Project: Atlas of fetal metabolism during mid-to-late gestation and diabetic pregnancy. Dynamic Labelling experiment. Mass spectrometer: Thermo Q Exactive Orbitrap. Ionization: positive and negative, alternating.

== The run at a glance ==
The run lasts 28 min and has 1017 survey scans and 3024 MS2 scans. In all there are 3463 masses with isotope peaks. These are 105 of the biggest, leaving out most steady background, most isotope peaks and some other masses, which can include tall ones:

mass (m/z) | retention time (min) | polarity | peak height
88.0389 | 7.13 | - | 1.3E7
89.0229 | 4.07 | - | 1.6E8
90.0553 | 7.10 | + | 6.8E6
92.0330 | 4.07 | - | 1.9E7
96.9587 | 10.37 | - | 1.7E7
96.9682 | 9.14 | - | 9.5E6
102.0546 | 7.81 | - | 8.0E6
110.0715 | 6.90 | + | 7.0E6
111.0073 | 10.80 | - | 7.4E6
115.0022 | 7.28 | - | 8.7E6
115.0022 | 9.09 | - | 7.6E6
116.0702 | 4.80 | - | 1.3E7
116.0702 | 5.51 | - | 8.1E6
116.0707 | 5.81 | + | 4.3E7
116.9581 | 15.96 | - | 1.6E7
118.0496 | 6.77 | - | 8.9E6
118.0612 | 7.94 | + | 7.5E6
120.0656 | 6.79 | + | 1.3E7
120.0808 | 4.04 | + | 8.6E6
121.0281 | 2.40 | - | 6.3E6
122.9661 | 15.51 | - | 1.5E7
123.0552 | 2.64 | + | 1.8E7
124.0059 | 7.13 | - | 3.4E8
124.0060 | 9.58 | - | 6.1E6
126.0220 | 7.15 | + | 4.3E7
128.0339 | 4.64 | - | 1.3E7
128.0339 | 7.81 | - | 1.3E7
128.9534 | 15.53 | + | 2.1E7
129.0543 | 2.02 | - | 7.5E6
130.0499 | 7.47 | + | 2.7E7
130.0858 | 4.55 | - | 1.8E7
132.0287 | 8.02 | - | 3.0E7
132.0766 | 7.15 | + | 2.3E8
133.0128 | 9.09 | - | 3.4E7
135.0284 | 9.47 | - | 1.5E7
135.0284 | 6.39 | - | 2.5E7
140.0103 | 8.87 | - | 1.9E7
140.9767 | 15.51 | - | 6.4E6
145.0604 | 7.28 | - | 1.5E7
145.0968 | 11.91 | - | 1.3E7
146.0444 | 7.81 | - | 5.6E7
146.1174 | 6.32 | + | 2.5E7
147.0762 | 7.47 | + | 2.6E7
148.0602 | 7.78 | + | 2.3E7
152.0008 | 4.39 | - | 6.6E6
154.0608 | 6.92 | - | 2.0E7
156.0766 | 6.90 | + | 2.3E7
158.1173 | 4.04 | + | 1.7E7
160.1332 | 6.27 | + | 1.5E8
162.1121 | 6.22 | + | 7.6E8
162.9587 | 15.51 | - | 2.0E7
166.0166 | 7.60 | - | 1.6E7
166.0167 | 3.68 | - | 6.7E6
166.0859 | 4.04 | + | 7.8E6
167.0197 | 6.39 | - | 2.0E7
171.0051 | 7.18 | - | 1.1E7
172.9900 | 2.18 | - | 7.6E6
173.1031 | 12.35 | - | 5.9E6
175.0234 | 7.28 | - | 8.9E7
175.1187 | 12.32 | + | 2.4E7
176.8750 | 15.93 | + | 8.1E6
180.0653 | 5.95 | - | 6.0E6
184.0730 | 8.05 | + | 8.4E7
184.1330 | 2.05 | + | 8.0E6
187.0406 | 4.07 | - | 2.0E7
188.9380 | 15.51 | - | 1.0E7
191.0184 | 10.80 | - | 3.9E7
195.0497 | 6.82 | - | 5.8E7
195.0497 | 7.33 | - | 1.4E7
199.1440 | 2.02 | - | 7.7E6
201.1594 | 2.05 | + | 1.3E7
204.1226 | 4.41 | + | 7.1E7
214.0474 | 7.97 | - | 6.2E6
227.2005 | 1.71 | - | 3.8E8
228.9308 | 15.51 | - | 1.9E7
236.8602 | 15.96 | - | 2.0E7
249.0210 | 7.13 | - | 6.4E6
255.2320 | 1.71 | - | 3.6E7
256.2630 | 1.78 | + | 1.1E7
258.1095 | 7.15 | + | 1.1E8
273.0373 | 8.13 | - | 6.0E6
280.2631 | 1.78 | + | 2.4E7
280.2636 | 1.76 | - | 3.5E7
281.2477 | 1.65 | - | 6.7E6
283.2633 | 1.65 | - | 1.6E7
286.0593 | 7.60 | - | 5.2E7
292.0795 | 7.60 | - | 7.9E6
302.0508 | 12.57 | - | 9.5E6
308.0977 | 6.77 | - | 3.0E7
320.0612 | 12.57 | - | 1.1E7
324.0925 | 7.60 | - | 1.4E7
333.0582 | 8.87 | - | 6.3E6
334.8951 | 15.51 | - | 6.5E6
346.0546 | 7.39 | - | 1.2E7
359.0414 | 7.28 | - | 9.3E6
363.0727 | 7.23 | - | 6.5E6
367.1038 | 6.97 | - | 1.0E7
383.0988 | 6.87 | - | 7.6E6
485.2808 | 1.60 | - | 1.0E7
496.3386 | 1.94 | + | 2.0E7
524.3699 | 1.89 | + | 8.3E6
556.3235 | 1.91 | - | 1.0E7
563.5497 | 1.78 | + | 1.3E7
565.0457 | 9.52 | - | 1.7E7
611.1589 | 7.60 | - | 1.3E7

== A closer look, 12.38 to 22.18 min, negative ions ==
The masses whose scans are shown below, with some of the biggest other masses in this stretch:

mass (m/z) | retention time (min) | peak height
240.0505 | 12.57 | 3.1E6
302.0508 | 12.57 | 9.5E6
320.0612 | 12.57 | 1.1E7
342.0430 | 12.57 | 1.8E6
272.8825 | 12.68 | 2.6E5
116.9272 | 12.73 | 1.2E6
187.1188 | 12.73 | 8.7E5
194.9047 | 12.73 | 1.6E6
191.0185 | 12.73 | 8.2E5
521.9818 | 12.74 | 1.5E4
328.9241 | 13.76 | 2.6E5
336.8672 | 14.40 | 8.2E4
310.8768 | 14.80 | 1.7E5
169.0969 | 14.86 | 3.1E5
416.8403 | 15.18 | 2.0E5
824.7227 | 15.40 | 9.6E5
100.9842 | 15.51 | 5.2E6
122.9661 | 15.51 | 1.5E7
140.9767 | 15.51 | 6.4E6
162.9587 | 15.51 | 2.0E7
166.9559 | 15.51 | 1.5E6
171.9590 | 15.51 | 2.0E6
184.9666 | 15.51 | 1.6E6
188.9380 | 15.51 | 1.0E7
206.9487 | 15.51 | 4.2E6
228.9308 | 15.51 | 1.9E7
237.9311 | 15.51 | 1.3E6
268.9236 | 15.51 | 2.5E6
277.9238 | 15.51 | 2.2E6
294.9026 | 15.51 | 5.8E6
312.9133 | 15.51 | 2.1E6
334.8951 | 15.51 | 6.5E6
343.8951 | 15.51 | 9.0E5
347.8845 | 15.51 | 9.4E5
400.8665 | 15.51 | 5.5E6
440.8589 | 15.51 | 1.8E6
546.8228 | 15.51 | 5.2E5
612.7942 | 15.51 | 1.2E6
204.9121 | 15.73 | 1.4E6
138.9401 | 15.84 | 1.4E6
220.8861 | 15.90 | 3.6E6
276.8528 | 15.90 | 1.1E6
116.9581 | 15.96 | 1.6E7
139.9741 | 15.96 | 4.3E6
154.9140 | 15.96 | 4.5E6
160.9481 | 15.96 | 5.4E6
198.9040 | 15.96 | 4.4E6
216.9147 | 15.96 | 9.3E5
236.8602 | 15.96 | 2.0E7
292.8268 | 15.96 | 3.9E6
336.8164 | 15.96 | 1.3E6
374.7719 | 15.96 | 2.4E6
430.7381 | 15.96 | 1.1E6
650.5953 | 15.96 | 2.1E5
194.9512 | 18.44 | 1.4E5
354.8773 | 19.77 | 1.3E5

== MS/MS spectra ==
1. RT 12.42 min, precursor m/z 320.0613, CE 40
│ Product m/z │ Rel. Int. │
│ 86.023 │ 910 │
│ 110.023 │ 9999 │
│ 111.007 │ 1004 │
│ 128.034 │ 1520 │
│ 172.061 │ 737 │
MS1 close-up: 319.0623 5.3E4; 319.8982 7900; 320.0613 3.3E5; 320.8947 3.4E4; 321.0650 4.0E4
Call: Tentative composition C11H14NO10-. This ion alone may not settle the call.

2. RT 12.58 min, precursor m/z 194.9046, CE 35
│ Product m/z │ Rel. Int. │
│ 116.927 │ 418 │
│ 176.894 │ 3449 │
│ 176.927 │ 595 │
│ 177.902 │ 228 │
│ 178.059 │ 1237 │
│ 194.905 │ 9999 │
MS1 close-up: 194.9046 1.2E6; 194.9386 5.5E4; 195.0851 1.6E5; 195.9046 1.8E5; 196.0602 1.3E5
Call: Likely inorganic or metal-containing ion. Estimated probability 0.80.

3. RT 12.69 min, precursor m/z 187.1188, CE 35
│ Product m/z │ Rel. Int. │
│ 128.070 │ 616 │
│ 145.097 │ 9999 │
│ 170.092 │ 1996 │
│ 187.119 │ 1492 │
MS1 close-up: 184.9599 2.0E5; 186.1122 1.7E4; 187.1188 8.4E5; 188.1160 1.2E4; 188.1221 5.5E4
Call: Ion C7H15N4O2-, likely [M-H]- of C7H16N4O2; structure open.

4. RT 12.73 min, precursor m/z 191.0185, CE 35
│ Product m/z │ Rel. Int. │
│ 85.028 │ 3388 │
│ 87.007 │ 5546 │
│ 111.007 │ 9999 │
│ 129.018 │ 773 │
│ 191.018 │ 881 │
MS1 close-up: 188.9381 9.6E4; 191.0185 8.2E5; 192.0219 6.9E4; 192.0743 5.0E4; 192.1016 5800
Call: Tentative composition C6H7O7-. The call may need more than this one scan.

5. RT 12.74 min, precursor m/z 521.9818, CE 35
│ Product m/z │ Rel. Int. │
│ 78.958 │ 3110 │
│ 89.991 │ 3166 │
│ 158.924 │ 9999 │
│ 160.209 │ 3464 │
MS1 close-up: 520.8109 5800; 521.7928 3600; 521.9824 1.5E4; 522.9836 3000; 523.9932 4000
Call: Ion C10H15N5O14P3-, likely [M-H]- of C10H16N5O14P3; structure open. Much of the strong signal is not assigned to this ion.

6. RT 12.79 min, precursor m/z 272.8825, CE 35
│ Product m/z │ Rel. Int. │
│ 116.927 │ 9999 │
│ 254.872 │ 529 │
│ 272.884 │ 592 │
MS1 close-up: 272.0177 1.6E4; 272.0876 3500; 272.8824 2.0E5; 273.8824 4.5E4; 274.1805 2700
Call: Likely inorganic or metal-containing ion. Estimated probability 0.80.

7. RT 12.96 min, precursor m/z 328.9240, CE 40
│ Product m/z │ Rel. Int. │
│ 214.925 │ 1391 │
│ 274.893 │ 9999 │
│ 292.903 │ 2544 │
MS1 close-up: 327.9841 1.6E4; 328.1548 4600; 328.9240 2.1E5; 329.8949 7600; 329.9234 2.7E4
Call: Likely inorganic or metal-containing ion. Estimated probability 0.80.

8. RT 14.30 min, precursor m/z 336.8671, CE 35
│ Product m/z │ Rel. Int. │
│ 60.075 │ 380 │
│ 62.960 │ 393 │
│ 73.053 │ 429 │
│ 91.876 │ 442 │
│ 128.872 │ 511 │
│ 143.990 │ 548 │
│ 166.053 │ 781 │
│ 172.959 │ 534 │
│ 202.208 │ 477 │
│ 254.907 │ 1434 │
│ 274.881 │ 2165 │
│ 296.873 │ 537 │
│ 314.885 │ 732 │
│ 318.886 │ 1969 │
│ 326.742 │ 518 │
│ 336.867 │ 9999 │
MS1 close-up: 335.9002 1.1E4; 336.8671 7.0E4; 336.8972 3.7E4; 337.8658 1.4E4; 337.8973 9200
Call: Likely inorganic or metal-containing ion. Estimated probability 0.80.

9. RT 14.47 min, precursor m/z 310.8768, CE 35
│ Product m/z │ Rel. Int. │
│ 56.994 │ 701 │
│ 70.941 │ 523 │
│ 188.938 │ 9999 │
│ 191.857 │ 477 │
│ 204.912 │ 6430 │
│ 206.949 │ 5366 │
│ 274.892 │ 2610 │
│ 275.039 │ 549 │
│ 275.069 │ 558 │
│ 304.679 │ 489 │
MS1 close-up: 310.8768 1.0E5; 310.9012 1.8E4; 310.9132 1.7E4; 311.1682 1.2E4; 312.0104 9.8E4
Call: Likely inorganic or metal-containing ion. Estimated probability 0.80.

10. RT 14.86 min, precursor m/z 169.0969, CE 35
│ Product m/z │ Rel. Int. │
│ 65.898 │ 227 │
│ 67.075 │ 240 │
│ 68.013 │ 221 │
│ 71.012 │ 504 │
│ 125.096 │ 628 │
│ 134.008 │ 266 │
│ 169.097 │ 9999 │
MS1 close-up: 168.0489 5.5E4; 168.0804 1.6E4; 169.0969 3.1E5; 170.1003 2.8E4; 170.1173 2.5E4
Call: Composition C8H13N2O2-; not identified further. A better scan would help confirm this.

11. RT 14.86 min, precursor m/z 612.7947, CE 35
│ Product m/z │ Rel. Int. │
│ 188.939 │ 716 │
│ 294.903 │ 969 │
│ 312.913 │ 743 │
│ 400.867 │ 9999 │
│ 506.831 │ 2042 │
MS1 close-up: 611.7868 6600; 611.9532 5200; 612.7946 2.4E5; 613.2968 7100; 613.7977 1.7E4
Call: Likely inorganic or metal-containing ion. Estimated probability 0.80.

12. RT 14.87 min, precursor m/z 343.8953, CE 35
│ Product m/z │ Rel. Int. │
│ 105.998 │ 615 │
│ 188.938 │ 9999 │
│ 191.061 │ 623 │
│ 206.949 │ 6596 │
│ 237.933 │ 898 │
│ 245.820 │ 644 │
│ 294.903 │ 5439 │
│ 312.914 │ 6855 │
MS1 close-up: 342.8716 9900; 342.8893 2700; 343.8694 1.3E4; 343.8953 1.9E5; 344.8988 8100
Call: Likely inorganic or metal-containing ion. Estimated probability 0.80.

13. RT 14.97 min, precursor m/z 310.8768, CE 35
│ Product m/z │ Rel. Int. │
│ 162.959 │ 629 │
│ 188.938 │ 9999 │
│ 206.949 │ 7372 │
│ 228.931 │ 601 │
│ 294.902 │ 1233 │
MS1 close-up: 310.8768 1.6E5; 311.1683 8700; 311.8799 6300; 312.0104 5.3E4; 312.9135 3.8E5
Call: Likely inorganic or metal-containing ion. Estimated probability 0.80.

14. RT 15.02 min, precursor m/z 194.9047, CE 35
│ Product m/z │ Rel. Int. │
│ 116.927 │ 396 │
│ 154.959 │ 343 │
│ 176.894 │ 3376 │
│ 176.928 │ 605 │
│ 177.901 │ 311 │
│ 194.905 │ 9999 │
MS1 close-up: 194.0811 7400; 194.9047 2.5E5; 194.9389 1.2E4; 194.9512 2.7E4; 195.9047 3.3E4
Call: Likely inorganic or metal-containing ion. Estimated probability 0.80.

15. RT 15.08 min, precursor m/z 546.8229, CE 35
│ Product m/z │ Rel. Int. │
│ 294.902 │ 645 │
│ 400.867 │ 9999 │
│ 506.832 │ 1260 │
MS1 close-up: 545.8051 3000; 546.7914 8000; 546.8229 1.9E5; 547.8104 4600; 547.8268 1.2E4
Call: Likely inorganic or metal-containing ion. Estimated probability 0.80.

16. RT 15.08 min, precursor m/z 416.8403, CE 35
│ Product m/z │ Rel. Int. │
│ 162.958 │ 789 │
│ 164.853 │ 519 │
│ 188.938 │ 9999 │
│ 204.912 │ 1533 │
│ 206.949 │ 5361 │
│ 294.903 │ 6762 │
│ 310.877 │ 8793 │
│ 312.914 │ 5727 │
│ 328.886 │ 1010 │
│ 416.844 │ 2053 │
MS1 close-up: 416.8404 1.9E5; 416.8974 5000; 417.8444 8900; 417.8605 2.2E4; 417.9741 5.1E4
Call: Likely inorganic or metal-containing ion. Estimated probability 0.80.

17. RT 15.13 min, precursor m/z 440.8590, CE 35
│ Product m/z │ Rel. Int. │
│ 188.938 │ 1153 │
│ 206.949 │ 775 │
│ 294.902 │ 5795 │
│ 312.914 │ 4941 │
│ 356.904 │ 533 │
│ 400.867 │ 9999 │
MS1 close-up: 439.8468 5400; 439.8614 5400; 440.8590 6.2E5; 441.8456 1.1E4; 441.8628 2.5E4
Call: Likely inorganic or metal-containing ion. Estimated probability 0.80.

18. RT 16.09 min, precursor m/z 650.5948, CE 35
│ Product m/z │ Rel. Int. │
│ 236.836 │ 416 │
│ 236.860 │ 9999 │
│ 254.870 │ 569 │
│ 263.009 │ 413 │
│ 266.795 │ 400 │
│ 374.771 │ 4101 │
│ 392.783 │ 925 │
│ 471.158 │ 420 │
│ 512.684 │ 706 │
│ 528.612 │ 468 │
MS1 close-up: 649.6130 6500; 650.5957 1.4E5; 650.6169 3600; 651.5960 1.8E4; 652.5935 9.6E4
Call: Likely inorganic or metal-containing ion. Estimated probability 0.80.

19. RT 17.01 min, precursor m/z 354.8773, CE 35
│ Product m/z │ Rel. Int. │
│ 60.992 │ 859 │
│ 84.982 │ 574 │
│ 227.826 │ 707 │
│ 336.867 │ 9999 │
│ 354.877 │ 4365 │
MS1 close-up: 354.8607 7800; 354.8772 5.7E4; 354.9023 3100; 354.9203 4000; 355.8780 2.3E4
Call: Likely inorganic or metal-containing ion. Estimated probability 0.65.

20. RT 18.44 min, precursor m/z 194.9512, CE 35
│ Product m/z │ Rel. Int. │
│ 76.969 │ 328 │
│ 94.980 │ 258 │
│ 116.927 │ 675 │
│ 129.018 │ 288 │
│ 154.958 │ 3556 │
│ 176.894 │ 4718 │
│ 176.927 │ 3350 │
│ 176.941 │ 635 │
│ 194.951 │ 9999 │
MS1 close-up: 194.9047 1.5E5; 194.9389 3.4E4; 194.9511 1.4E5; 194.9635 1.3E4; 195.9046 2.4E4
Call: Likely inorganic or metal-containing ion. Estimated probability 0.80. The spectrum may be mixed.

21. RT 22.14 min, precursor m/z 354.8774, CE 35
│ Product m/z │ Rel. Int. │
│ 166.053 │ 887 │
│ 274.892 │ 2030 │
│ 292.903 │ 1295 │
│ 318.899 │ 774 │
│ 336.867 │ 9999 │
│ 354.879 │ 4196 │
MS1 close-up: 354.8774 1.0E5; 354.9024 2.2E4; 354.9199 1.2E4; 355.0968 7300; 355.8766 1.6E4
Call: Likely inorganic or metal-containing ion. Estimated probability 0.80.

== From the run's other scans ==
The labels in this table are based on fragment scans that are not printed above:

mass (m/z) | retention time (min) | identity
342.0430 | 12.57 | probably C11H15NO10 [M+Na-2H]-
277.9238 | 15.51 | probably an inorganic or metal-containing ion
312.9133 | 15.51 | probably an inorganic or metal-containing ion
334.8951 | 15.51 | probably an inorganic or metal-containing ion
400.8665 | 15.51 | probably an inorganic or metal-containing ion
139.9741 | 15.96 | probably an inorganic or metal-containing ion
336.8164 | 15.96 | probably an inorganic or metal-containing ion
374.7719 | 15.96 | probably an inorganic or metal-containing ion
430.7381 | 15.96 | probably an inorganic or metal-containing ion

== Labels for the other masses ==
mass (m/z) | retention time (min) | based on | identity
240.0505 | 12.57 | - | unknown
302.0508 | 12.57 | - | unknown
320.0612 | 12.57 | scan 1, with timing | probably [M-H]- of the molecule that gives 342.0430 (C11H15NO10)
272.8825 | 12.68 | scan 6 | probably an inorganic or metal-containing ion
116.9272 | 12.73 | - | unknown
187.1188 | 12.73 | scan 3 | probably C7H16N4O2 [M-H]-
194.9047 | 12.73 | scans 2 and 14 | probably an inorganic or metal-containing ion
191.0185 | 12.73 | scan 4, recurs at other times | tentatively C6H7O7- (perhaps background, or a peak's tail)
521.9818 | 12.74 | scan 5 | probably C10H16N5O14P3 [M-H]- (the spectrum may be mixed)
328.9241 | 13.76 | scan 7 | probably an inorganic or metal-containing ion
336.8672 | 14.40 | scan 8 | probably an inorganic or metal-containing ion
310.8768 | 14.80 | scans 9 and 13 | probably an inorganic or metal-containing ion
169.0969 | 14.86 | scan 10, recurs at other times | probably C8H13N2O2- (perhaps background, or a peak's tail)
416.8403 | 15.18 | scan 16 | probably an inorganic or metal-containing ion
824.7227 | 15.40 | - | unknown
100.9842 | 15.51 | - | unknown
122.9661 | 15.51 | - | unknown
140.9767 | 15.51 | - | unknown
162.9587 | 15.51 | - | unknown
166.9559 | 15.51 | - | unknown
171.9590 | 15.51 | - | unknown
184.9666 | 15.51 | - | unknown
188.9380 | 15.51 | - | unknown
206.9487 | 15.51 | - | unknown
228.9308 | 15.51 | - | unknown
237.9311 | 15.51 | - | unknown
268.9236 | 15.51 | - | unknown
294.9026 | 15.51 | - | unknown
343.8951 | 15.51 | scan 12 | probably an inorganic or metal-containing ion
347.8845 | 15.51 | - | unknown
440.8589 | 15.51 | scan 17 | probably an inorganic or metal-containing ion
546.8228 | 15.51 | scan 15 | probably an inorganic or metal-containing ion
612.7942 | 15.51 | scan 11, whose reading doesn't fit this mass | unknown
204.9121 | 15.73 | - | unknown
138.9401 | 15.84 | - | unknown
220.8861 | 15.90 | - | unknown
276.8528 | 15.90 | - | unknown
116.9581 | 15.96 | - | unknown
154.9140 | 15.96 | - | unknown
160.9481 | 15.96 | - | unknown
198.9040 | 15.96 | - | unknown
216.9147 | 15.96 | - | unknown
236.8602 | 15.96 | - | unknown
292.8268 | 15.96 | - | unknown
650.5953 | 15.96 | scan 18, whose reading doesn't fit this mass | unknown
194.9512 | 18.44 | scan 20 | probably an inorganic or metal-containing ion
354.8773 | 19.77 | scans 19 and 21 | probably an inorganic or metal-containing ion

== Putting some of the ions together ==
- At 12.57 min, 2 masses probably come from one molecule, C11H15NO10: 342.0430 [M+Na-2H]- and 320.0612 [M-H]-.